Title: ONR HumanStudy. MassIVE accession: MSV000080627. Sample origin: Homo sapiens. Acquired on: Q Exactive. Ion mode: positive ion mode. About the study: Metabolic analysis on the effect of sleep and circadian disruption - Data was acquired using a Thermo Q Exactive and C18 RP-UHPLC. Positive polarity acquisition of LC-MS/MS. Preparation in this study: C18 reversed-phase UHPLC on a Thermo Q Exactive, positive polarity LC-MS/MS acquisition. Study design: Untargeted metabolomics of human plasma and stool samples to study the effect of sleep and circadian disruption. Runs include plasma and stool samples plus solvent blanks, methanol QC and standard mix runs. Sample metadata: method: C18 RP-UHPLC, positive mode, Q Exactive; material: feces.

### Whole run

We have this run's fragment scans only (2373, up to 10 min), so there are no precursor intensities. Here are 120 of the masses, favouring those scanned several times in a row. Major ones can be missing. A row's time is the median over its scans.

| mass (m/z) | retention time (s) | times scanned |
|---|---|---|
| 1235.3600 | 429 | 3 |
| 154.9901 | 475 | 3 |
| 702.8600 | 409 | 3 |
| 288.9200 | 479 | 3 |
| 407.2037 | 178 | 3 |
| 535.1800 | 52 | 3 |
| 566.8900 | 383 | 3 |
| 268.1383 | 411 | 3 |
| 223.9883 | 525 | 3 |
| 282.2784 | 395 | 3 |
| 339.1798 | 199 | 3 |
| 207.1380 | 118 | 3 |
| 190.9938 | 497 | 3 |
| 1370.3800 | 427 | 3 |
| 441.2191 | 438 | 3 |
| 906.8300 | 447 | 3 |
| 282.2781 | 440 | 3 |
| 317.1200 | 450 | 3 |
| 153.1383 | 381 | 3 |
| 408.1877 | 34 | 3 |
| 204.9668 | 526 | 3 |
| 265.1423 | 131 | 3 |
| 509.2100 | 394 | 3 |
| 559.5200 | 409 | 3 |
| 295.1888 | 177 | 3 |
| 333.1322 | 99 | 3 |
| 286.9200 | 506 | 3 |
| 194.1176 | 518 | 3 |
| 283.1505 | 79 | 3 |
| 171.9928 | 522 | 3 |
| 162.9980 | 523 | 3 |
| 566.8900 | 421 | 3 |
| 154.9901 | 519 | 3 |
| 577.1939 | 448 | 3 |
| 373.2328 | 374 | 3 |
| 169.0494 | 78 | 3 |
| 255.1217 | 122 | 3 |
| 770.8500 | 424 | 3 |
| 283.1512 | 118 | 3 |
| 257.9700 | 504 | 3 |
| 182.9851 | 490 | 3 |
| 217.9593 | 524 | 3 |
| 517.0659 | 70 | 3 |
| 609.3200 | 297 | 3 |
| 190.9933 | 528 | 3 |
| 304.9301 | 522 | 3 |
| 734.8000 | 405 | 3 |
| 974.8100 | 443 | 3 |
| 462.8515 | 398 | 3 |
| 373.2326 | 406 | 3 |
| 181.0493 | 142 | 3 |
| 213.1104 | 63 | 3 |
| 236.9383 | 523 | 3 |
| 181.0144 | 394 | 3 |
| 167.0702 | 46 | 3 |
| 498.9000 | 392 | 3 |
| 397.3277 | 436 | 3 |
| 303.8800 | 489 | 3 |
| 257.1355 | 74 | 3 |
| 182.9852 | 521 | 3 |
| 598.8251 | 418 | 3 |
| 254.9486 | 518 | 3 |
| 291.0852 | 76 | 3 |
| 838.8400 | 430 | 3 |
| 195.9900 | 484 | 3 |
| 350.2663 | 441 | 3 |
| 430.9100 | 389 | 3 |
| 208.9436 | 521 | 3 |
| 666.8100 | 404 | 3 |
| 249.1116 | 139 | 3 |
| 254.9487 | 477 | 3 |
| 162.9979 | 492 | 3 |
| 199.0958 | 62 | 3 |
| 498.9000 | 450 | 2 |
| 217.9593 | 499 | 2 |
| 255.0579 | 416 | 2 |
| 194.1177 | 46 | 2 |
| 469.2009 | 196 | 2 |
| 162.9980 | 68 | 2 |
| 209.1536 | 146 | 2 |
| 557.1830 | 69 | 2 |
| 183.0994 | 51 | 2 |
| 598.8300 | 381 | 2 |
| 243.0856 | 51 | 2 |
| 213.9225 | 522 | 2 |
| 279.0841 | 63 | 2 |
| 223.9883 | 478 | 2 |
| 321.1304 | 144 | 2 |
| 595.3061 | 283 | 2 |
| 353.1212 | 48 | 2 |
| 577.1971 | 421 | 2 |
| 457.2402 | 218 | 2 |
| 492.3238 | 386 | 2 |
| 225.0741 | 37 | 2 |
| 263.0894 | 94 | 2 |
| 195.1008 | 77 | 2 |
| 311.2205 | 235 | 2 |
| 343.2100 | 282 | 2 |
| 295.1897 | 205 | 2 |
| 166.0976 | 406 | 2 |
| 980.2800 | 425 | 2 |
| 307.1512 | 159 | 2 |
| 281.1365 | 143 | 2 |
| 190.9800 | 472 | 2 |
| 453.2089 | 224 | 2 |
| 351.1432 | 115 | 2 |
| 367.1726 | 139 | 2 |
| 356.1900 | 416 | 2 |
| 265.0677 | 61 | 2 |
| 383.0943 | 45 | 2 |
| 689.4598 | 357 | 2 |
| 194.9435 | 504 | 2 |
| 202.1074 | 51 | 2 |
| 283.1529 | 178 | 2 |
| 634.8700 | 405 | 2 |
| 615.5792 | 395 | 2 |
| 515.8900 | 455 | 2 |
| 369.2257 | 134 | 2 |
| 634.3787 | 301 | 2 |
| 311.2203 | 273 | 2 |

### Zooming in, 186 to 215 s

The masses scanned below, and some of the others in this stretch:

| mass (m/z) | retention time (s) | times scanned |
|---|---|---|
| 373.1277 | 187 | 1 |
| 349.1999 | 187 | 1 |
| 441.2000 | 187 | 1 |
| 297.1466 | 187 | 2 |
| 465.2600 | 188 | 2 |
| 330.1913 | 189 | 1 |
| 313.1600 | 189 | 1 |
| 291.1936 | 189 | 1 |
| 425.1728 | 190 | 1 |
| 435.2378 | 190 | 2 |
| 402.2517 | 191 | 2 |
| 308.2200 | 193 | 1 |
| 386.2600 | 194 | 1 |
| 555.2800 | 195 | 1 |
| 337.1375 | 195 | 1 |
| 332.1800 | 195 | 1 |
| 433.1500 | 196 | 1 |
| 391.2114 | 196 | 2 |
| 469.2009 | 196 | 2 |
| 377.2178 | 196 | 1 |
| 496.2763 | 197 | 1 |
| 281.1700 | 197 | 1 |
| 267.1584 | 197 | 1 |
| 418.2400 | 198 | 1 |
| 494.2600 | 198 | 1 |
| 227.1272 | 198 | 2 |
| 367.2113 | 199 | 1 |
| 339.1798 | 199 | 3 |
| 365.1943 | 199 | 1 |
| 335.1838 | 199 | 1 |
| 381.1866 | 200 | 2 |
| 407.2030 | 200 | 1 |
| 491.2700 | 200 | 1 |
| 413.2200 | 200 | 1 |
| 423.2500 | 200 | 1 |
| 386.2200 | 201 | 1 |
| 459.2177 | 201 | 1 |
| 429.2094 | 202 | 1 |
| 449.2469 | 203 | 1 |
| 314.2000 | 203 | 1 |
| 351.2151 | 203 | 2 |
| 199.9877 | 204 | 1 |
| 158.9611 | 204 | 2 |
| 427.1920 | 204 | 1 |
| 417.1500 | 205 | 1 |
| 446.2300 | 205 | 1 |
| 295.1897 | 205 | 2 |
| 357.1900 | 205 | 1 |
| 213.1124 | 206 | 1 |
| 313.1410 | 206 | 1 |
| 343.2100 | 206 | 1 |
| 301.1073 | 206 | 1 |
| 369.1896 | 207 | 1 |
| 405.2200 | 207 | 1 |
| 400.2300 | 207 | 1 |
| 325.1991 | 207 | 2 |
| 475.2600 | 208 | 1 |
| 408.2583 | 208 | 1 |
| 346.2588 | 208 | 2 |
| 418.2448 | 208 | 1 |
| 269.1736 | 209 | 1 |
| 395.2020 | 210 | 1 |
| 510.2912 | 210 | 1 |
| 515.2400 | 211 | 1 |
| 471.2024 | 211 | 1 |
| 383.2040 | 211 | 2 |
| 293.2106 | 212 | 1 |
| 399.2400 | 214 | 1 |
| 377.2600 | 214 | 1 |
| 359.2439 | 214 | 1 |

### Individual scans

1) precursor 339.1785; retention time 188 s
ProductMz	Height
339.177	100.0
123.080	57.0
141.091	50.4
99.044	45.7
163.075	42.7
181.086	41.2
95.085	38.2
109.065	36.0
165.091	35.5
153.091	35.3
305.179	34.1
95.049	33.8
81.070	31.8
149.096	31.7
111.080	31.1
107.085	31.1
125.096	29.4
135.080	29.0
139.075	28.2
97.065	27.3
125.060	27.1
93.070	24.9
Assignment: Tentative composition C18H27O6+. Estimated probability 0.81.
Peaks: 81.070 C6H9+; 93.070 C7H9+; 95.049 C6H7O+; 95.085 C7H11+; 97.065 C6H9O+; 99.044 C5H7O2+; 107.085 C8H11+; 109.065 C7H9O+; 111.080 C7H11O+; 125.060 C7H9O2+; 139.075 C8H11O2+; 141.091 C8H13O2+; 149.096 C10H13O+; 163.075 C10H11O2+; 165.091 C10H13O2+; 181.086 C10H13O3+; 339.177 precursor

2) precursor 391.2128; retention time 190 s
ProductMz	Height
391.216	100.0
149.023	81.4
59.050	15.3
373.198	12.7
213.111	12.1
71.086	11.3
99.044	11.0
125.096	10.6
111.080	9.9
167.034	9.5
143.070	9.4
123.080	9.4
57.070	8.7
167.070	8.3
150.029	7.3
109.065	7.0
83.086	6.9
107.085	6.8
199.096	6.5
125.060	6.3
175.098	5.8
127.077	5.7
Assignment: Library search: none. Ranked ion formulas (unconfirmed): C23H27N4O2+ 0.40; C22H31O6+ 0.20. Fragments with one fitting formula: 107.085 C8H11+, 83.086 C6H11+, 71.086 C5H11+, 59.050 C3H7O+, 57.070 C4H9+.

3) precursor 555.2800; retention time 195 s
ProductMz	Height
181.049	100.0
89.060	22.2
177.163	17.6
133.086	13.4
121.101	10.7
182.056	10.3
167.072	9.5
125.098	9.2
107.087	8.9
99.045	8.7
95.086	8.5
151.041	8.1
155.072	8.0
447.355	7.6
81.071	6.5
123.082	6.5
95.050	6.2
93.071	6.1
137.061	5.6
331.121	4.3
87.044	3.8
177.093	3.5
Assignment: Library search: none. Formula: undetermined. Fragments with one fitting formula: 107.087 C8H11+, 99.045 C5H7O2+, 95.086 C7H11+, 95.050 C6H7O+, 93.071 C7H9+, 89.060 C4H9O2+, 81.071 C6H9+. Commonly read as 89.060 (polyethylene glycol unit), though other structures fit.

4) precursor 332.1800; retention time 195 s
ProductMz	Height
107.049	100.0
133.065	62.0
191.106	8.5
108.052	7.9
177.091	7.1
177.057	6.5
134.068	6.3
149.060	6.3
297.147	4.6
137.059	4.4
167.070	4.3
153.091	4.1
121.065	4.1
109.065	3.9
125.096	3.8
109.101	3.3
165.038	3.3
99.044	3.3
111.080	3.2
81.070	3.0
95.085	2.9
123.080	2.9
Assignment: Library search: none. Ranked ion formulas (unconfirmed): C14H26N3O6+ 0.09.

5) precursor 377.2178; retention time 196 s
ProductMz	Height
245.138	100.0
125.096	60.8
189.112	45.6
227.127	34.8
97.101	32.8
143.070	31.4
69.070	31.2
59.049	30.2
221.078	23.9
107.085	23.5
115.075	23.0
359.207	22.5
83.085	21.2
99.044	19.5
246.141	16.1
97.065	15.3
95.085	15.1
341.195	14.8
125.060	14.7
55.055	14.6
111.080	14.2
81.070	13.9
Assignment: Tentative composition C18H33O8+.
Peaks: 55.055 C4H7+; 59.049 C3H7O+; 69.070 C5H9+; 81.070 C6H9+; 83.085 C6H11+; 95.085 C7H11+; 97.065 C6H9O+; 97.101 C7H13+; 99.044 C5H7O2+; 107.085 C8H11+; 111.080 C7H11O+; 115.075 C6H11O2+; 125.060 C7H9O2+; 143.070 C7H11O3+; 189.112 C9H17O4+; 227.127 C12H19O4+; 245.138 C12H21O5+; 341.195 C18H29O6+; 359.207 C18H31O7+

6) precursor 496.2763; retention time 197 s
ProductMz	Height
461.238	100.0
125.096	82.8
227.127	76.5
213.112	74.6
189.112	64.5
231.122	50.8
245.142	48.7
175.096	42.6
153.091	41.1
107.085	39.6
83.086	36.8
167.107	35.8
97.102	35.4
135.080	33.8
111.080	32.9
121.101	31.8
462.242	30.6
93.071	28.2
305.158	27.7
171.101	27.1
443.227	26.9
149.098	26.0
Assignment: The ion is C22H42NO11+. Estimated probability 0.99.
Peaks: 83.086 C6H11+; 93.071 C7H9+; 97.102 C7H13+; 107.085 C8H11+; 111.080 C7H11O+; 167.107 C10H15O2+; 171.101 C9H15O3+; 175.096 C8H15O4+; 189.112 C9H17O4+; 213.112 C11H17O4+; 227.127 C12H19O4+; 231.122 C11H19O5+; 305.158 C14H25O7+; 443.227 C22H35O9+; 461.238 C22H37O10+

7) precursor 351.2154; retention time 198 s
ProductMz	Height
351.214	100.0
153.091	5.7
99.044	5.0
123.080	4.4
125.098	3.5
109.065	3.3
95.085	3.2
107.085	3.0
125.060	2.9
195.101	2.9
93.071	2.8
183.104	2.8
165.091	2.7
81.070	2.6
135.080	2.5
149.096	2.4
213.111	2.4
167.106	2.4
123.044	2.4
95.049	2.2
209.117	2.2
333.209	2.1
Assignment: Ion C20H31O5+, likely [M+H]+ of C20H30O5; structure open. Estimated probability 0.72.
Peaks: 81.070 C6H9+; 93.071 C7H9+; 95.049 C6H7O+; 95.085 C7H11+; 99.044 C5H7O2+; 107.085 C8H11+; 109.065 C7H9O+; 123.044 C7H7O2+; 125.060 C7H9O2+; 149.096 C10H13O+; 165.091 C10H13O2+; 167.106 C10H15O2+; 195.101 C11H15O3+; 209.117 C12H17O3+; 213.111 C11H17O4+; 351.214 precursor

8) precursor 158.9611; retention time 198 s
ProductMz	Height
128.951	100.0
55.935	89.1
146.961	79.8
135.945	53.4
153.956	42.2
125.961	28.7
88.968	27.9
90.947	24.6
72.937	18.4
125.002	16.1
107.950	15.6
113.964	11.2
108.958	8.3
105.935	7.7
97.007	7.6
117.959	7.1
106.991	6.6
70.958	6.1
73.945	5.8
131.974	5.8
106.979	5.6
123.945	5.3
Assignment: Likely inorganic or metal-containing ion. Estimated probability 0.80.

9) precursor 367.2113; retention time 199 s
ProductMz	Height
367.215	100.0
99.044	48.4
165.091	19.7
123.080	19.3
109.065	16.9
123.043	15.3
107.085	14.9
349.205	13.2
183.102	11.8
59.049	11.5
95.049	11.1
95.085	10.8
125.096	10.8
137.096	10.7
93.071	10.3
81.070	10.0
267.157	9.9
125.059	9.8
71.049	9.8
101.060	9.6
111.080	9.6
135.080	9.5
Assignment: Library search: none. Ranked ion formulas (unconfirmed): C20H31O6+ 0.52. Assuming C20H31O6+: assigned ions: 267.157 C15H23O4+, 183.102 C10H15O3+, 165.091 C10H13O2+, 137.096 C9H13O+, 125.059 C7H9O2+, 123.043 C7H7O2+, 111.080 C7H11O+, 109.065 C7H9O+, 107.085 C8H11+, 101.060 C5H9O2+, 99.044 C5H7O2+, 95.085 C7H11+, 95.049 C6H7O+, 93.071 C7H9+, 81.070 C6H9+, 71.049 C4H7O+, 59.049 C3H7O+.

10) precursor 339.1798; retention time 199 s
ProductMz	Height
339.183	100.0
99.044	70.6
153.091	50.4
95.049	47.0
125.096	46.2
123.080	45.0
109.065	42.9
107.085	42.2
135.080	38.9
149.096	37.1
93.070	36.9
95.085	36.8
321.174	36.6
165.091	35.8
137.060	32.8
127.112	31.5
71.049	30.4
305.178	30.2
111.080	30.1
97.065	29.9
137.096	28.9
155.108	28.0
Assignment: Ion C18H27O6+, likely [M+H]+ of C18H26O6; structure open. This scan alone may not settle the call. Estimated probability 0.78.
Peaks: 71.049 C4H7O+; 93.070 C7H9+; 95.049 C6H7O+; 95.085 C7H11+; 97.065 C6H9O+; 99.044 C5H7O2+; 107.085 C8H11+; 109.065 C7H9O+; 111.080 C7H11O+; 127.112 C8H15O+; 137.060 C8H9O2+; 137.096 C9H13O+; 149.096 C10H13O+; 165.091 C10H13O2+; 339.183 precursor

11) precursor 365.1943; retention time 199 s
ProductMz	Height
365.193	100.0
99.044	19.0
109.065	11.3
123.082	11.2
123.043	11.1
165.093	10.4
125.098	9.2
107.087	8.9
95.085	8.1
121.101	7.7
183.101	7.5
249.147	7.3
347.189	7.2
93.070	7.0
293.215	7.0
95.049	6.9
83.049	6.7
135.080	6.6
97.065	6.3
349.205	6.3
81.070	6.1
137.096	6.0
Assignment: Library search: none. Formula: undetermined. Fragments with one fitting formula: 107.087 C8H11+, 95.085 C7H11+, 93.070 C7H9+, 81.070 C6H9+.

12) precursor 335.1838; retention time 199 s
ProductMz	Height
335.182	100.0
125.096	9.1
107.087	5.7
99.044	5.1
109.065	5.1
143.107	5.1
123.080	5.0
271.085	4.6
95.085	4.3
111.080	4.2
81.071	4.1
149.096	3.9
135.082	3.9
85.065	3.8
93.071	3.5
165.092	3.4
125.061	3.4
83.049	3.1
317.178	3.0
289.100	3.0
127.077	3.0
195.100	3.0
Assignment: Ion C17H28NaO5+, likely [M+Na]+ of C17H28O5; structure open. Estimated probability 0.77.
Peaks: 81.071 C6H9+; 83.049 C5H7O+; 85.065 C5H9O+; 93.071 C7H9+; 95.085 C7H11+; 99.044 C5H7O2+; 107.087 C8H11+; 109.065 C7H9O+; 111.080 C7H11O+; 143.107 C8H15O2+; 149.096 C10H13O+; 335.182 precursor

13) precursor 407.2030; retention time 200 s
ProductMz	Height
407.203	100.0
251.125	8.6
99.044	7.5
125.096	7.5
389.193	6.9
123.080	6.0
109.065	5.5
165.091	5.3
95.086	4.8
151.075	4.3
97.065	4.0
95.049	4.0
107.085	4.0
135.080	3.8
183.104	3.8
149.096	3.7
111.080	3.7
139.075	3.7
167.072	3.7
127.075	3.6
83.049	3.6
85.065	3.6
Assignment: Ion C20H32NaO7+, likely [M+Na]+ of C20H32O7; structure open. Estimated probability 0.92.
Peaks: 83.049 C5H7O+; 85.065 C5H9O+; 95.049 C6H7O+; 95.086 C7H11+; 97.065 C6H9O+; 99.044 C5H7O2+; 107.085 C8H11+; 109.065 C7H9O+; 111.080 C7H11O+; 127.075 C7H11O2+; 139.075 C8H11O2+; 149.096 C10H13O+; 151.075 C9H11O2+; 165.091 C10H13O2+; 251.125 C12H20NaO4+; 389.193 C20H30NaO6+; 407.203 precursor

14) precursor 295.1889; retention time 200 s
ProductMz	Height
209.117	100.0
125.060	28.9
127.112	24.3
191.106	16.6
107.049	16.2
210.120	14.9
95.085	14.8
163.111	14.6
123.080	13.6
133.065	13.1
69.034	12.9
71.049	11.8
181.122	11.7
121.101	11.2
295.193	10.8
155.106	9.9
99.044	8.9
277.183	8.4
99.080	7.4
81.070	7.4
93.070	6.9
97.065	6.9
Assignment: Ion C17H27O4+, likely [M+H]+ of C17H26O4; structure open. Estimated probability 0.88.
Peaks: 69.034 C4H5O+; 71.049 C4H7O+; 81.070 C6H9+; 93.070 C7H9+; 95.085 C7H11+; 97.065 C6H9O+; 99.044 C5H7O2+; 99.080 C6H11O+; 107.049 C7H7O+; 125.060 C7H9O2+; 127.112 C8H15O+; 133.065 C9H9O+; 155.106 C9H15O2+; 163.111 C11H15O+; 181.122 C11H17O2+; 191.106 C12H15O2+; 209.117 C12H17O3+; 295.193 precursor

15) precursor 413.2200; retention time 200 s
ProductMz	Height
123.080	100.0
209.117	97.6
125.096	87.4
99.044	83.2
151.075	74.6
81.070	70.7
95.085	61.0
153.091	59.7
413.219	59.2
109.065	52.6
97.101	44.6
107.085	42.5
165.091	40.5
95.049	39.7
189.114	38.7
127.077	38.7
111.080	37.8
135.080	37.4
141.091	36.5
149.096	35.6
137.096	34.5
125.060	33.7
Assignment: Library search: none. Formula: undetermined. Fragments with one fitting formula: 107.085 C8H11+, 97.101 C7H13+, 95.085 C7H11+, 81.070 C6H9+.

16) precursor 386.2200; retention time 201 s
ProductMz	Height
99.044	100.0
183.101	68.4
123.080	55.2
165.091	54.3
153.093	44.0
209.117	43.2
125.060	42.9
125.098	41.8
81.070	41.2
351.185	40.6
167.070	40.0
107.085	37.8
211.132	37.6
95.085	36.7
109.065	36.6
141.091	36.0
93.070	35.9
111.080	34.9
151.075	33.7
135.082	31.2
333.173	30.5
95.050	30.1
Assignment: Ion C19H32NO7+, likely [M+NH4]+ of C19H28O7; structure open. Estimated probability 0.92.
Peaks: 81.070 C6H9+; 93.070 C7H9+; 95.050 C6H7O+; 95.085 C7H11+; 99.044 C5H7O2+; 107.085 C8H11+; 109.065 C7H9O+; 111.080 C7H11O+; 125.060 C7H9O2+; 141.091 C8H13O2+; 151.075 C9H11O2+; 165.091 C10H13O2+; 167.070 C9H11O3+; 183.101 C10H15O3+; 209.117 C12H17O3+; 211.132 C12H19O3+

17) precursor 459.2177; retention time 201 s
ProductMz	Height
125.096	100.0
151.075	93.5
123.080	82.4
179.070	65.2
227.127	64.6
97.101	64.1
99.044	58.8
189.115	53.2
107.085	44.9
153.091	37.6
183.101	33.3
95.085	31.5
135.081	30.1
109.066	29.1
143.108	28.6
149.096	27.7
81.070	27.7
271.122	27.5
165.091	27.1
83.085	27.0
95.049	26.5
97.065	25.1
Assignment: Ion C22H35O10+, likely [M+H]+ of C22H34O10; structure open. Estimated probability 0.81.
Peaks: 81.070 C6H9+; 83.085 C6H11+; 95.049 C6H7O+; 95.085 C7H11+; 97.065 C6H9O+; 97.101 C7H13+; 99.044 C5H7O2+; 107.085 C8H11+; 109.066 C7H9O+; 149.096 C10H13O+; 151.075 C9H11O2+; 165.091 C10H13O2+; 179.070 C10H11O3+; 183.101 C10H15O3+; 227.127 C12H19O4+

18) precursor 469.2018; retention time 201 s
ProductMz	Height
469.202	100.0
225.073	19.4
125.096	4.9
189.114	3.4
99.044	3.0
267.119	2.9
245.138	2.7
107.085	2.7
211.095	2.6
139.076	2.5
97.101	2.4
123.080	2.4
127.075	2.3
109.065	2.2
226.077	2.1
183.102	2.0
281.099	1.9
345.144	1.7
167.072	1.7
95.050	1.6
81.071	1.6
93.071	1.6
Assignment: Ion C21H34NaO10+, likely [M+Na]+ of C21H34O10; structure open. Estimated probability 0.89.
Peaks: 81.071 C6H9+; 93.071 C7H9+; 95.050 C6H7O+; 97.101 C7H13+; 99.044 C5H7O2+; 107.085 C8H11+; 109.065 C7H9O+; 127.075 C7H11O2+; 139.076 C8H11O2+; 183.102 C10H15O3+; 225.073 C9H14NaO5+; 267.119 C12H20NaO5+; 469.202 precursor

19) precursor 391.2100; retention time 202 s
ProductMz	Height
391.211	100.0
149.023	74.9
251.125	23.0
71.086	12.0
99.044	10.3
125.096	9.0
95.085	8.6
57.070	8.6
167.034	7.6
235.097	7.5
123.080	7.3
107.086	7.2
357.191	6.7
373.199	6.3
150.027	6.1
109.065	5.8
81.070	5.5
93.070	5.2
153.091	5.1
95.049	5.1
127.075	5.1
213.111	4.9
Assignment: Ion C20H32NaO6+, likely [M+Na]+ of C20H32O6; structure open. Estimated probability 0.72.
Peaks: 57.070 C4H9+; 71.086 C5H11+; 81.070 C6H9+; 93.070 C7H9+; 95.049 C6H7O+; 95.085 C7H11+; 99.044 C5H7O2+; 107.086 C8H11+; 109.065 C7H9O+; 127.075 C7H11O2+; 149.023 C8H5O3+; 167.034 C8H7O4+; 235.097 C13H15O4+; 251.125 C12H20NaO4+; 373.199 C20H30NaO5+; 391.211 precursor

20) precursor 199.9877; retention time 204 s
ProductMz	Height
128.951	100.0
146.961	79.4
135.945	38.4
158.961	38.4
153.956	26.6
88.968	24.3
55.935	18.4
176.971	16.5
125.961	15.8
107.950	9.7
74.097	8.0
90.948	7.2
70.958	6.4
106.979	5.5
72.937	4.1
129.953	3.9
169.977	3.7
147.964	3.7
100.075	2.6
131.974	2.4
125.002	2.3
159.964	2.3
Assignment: Likely inorganic or metal-containing ion. Estimated probability 0.80.

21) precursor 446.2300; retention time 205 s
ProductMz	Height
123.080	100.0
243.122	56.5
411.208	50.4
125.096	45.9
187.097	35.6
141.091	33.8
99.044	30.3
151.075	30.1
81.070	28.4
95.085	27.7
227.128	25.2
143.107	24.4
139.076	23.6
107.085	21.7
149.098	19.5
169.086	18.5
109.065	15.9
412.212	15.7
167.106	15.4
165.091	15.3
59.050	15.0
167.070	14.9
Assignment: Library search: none. Formula: undetermined. Fragments with one fitting formula: 107.085 C8H11+, 95.085 C7H11+, 81.070 C6H9+, 59.050 C3H7O+.

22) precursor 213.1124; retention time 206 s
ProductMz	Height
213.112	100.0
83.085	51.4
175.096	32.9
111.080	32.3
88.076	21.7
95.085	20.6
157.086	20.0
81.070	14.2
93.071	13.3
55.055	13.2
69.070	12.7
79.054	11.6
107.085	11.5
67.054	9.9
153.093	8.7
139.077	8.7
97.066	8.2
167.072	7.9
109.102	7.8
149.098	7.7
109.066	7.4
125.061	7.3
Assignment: Ion C11H17O4+, likely [M+H]+ of C11H16O4; structure open. Estimated probability 0.78.
Candidates for C11H16O4 [M+H]+, with the chance of each: 8-oxo-8-prop-2-ynoxyoctanoic acid, C#CCOC(=O)CCCCCCC(=O)O (0.40); none of these (0.60)
Peaks: 55.055 C4H7+; 67.054 C5H7+; 69.070 C5H9+; 79.054 C6H7+; 81.070 C6H9+; 83.085 C6H11+; 93.071 C7H9+; 95.085 C7H11+; 97.066 C6H9O+; 107.085 C8H11+; 109.066 C7H9O+; 109.102 C8H13+; 111.080 C7H11O+; 157.086 C8H13O3+; 175.096 C8H15O4+; 213.112 precursor

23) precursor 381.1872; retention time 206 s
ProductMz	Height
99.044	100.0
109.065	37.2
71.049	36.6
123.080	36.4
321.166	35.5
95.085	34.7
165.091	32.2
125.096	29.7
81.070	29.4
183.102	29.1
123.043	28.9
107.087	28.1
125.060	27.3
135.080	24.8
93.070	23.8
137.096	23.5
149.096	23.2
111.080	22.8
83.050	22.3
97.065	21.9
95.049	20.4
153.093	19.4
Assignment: Tentative composition C20H29O7+. Estimated probability 0.51.
Peaks: 71.049 C4H7O+; 81.070 C6H9+; 83.050 C5H7O+; 93.070 C7H9+; 95.049 C6H7O+; 95.085 C7H11+; 97.065 C6H9O+; 99.044 C5H7O2+; 107.087 C8H11+; 109.065 C7H9O+; 111.080 C7H11O+; 123.043 C7H7O2+; 125.060 C7H9O2+; 137.096 C9H13O+; 149.096 C10H13O+; 165.091 C10H13O2+; 183.102 C10H15O3+

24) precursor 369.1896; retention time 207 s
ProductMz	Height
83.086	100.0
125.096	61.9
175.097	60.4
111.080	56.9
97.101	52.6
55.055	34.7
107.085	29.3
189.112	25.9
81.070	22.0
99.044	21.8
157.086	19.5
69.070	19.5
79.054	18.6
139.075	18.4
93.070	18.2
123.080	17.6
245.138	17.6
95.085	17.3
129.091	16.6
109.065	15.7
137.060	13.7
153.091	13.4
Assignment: The ion is C19H29O7+. Another ion of the same compound would help confirm this. Estimated probability 0.91.
Peaks: 55.055 C4H7+; 69.070 C5H9+; 79.054 C6H7+; 81.070 C6H9+; 83.086 C6H11+; 93.070 C7H9+; 95.085 C7H11+; 97.101 C7H13+; 99.044 C5H7O2+; 107.085 C8H11+; 109.065 C7H9O+; 111.080 C7H11O+; 129.091 C7H13O2+; 137.060 C8H9O2+; 139.075 C8H11O2+; 157.086 C8H13O3+; 175.097 C8H15O4+; 189.112 C9H17O4+; 245.138 C12H21O5+

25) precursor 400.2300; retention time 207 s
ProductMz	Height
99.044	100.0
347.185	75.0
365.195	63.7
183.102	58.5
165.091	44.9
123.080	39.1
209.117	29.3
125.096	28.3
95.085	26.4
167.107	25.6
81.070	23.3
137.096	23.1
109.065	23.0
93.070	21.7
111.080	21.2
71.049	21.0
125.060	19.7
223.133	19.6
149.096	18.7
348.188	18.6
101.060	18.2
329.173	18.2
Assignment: Ion C20H34NO7+, likely [M+NH4]+ of C20H30O7; structure open. Estimated probability 0.92.
Peaks: 71.049 C4H7O+; 81.070 C6H9+; 93.070 C7H9+; 95.085 C7H11+; 99.044 C5H7O2+; 101.060 C5H9O2+; 109.065 C7H9O+; 111.080 C7H11O+; 125.060 C7H9O2+; 137.096 C9H13O+; 149.096 C10H13O+; 165.091 C10H13O2+; 167.107 C10H15O2+; 183.102 C10H15O3+; 209.117 C12H17O3+; 223.133 C13H19O3+; 329.173 C20H25O4+; 347.185 C20H27O5+; 365.195 C20H29O6+

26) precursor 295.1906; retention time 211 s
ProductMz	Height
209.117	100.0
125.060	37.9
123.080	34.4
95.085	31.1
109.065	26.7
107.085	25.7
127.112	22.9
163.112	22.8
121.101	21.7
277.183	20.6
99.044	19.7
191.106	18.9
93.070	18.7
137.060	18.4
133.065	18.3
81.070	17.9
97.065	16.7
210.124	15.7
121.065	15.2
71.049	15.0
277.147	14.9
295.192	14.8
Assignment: Ion C17H27O4+, likely [M+H]+ of C17H26O4; structure open. Estimated probability 0.88.
Peaks: 71.049 C4H7O+; 81.070 C6H9+; 93.070 C7H9+; 95.085 C7H11+; 97.065 C6H9O+; 99.044 C5H7O2+; 107.085 C8H11+; 109.065 C7H9O+; 121.065 C8H9O+; 125.060 C7H9O2+; 127.112 C8H15O+; 133.065 C9H9O+; 137.060 C8H9O2+; 163.112 C11H15O+; 191.106 C12H15O2+; 209.117 C12H17O3+; 295.192 precursor

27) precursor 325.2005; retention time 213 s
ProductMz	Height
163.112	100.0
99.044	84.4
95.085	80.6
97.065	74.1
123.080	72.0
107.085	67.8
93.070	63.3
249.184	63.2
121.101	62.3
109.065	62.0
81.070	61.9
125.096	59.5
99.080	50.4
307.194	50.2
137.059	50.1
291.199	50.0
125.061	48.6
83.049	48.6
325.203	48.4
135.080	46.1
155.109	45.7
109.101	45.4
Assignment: Ion C18H29O5+, likely [M+H]+ of C18H28O5; structure open. Estimated probability 0.73.
Peaks: 81.070 C6H9+; 83.049 C5H7O+; 93.070 C7H9+; 95.085 C7H11+; 97.065 C6H9O+; 99.044 C5H7O2+; 99.080 C6H11O+; 107.085 C8H11+; 109.065 C7H9O+; 109.101 C8H13+; 137.059 C8H9O2+; 163.112 C11H15O+; 249.184 C16H25O2+; 325.203 precursor

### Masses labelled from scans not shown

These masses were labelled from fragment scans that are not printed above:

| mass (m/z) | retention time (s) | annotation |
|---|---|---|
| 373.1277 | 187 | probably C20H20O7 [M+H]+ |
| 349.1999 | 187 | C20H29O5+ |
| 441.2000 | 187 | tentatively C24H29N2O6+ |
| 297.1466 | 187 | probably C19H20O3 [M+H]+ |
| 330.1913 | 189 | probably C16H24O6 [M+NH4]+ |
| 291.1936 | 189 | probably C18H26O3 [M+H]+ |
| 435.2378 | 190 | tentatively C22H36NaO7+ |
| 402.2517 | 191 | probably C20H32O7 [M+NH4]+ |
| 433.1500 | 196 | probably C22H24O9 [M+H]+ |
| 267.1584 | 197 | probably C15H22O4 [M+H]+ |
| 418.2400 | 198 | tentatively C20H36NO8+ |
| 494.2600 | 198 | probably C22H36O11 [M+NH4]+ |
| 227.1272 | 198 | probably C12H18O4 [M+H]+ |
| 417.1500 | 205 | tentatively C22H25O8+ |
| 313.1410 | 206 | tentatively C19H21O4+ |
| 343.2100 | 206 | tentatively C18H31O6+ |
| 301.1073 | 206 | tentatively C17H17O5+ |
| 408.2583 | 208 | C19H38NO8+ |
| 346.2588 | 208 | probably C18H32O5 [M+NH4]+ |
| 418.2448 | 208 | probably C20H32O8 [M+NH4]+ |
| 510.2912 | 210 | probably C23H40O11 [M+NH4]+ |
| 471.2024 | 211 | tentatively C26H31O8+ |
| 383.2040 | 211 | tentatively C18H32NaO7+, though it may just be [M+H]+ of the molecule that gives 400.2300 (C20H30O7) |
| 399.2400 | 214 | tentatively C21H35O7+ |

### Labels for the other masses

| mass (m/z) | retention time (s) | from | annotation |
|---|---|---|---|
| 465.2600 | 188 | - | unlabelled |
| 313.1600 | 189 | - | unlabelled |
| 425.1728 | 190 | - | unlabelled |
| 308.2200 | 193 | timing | probably [M+NH4]+ of the molecule that gives 291.1936 (C18H26O3) |
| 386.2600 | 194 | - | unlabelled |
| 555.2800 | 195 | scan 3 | unlabelled |
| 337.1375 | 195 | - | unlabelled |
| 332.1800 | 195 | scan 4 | unlabelled |
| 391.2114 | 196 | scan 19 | probably C20H32O6 [M+Na]+ |
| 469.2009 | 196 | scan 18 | probably C21H34O10 [M+Na]+ |
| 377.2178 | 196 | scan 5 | tentatively C18H33O8+ |
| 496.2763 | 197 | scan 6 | C22H42NO11+ |
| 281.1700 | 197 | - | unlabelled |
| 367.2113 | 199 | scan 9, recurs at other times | unlabelled (perhaps background, or a peak's tail) |
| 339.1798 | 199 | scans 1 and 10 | probably C18H26O6 [M+H]+ |
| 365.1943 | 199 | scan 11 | unlabelled |
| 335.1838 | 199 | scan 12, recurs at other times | probably C17H28O5 [M+Na]+ (perhaps background, or a peak's tail) |
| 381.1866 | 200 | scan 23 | tentatively C20H29O7+ |
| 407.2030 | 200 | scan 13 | probably C20H32O7 [M+Na]+ |
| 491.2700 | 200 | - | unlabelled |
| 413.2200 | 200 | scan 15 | unlabelled |
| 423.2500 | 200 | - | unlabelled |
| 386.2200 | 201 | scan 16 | probably C19H28O7 [M+NH4]+ |
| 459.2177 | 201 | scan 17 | probably C22H34O10 [M+H]+ |
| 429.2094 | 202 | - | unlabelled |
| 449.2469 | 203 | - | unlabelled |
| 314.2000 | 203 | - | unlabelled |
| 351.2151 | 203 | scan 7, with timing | probably C20H30O5 [M+H]+, though it may just be [M+Na]+ of the molecule that gives 346.2588 (C18H32O5) |
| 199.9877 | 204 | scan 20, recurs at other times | probably an inorganic or metal-containing ion (perhaps background, or a peak's tail) |
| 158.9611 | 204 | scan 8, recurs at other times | probably an inorganic or metal-containing ion (perhaps background, or a peak's tail) |
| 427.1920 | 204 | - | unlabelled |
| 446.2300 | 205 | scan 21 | unlabelled |
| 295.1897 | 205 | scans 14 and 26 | probably C17H26O4 [M+H]+ |
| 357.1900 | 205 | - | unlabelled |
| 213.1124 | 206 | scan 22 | probably C11H16O4 [M+H]+ |
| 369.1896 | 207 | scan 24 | probably C19H29O7+ |
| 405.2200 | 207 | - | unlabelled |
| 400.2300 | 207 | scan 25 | probably C20H30O7 [M+NH4]+ |
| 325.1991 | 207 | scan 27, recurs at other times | probably C18H28O5 [M+H]+ (perhaps background, or a peak's tail) |
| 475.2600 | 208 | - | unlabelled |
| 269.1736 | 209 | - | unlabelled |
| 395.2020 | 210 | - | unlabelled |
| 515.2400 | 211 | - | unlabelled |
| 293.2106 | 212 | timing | probably [M+H-2H2O]+ of the molecule that gives 346.2588 (C18H32O5) |
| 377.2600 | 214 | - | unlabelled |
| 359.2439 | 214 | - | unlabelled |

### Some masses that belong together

- At 189 s, 2 masses probably come from one molecule, C18H26O3: 291.1936 [M+H]+ and 308.2200 [M+NH4]+.
- At 208 s, 2 masses probably come from one molecule, C18H32O5: 346.2588 [M+NH4]+ and 293.2106 [M+H-2H2O]+.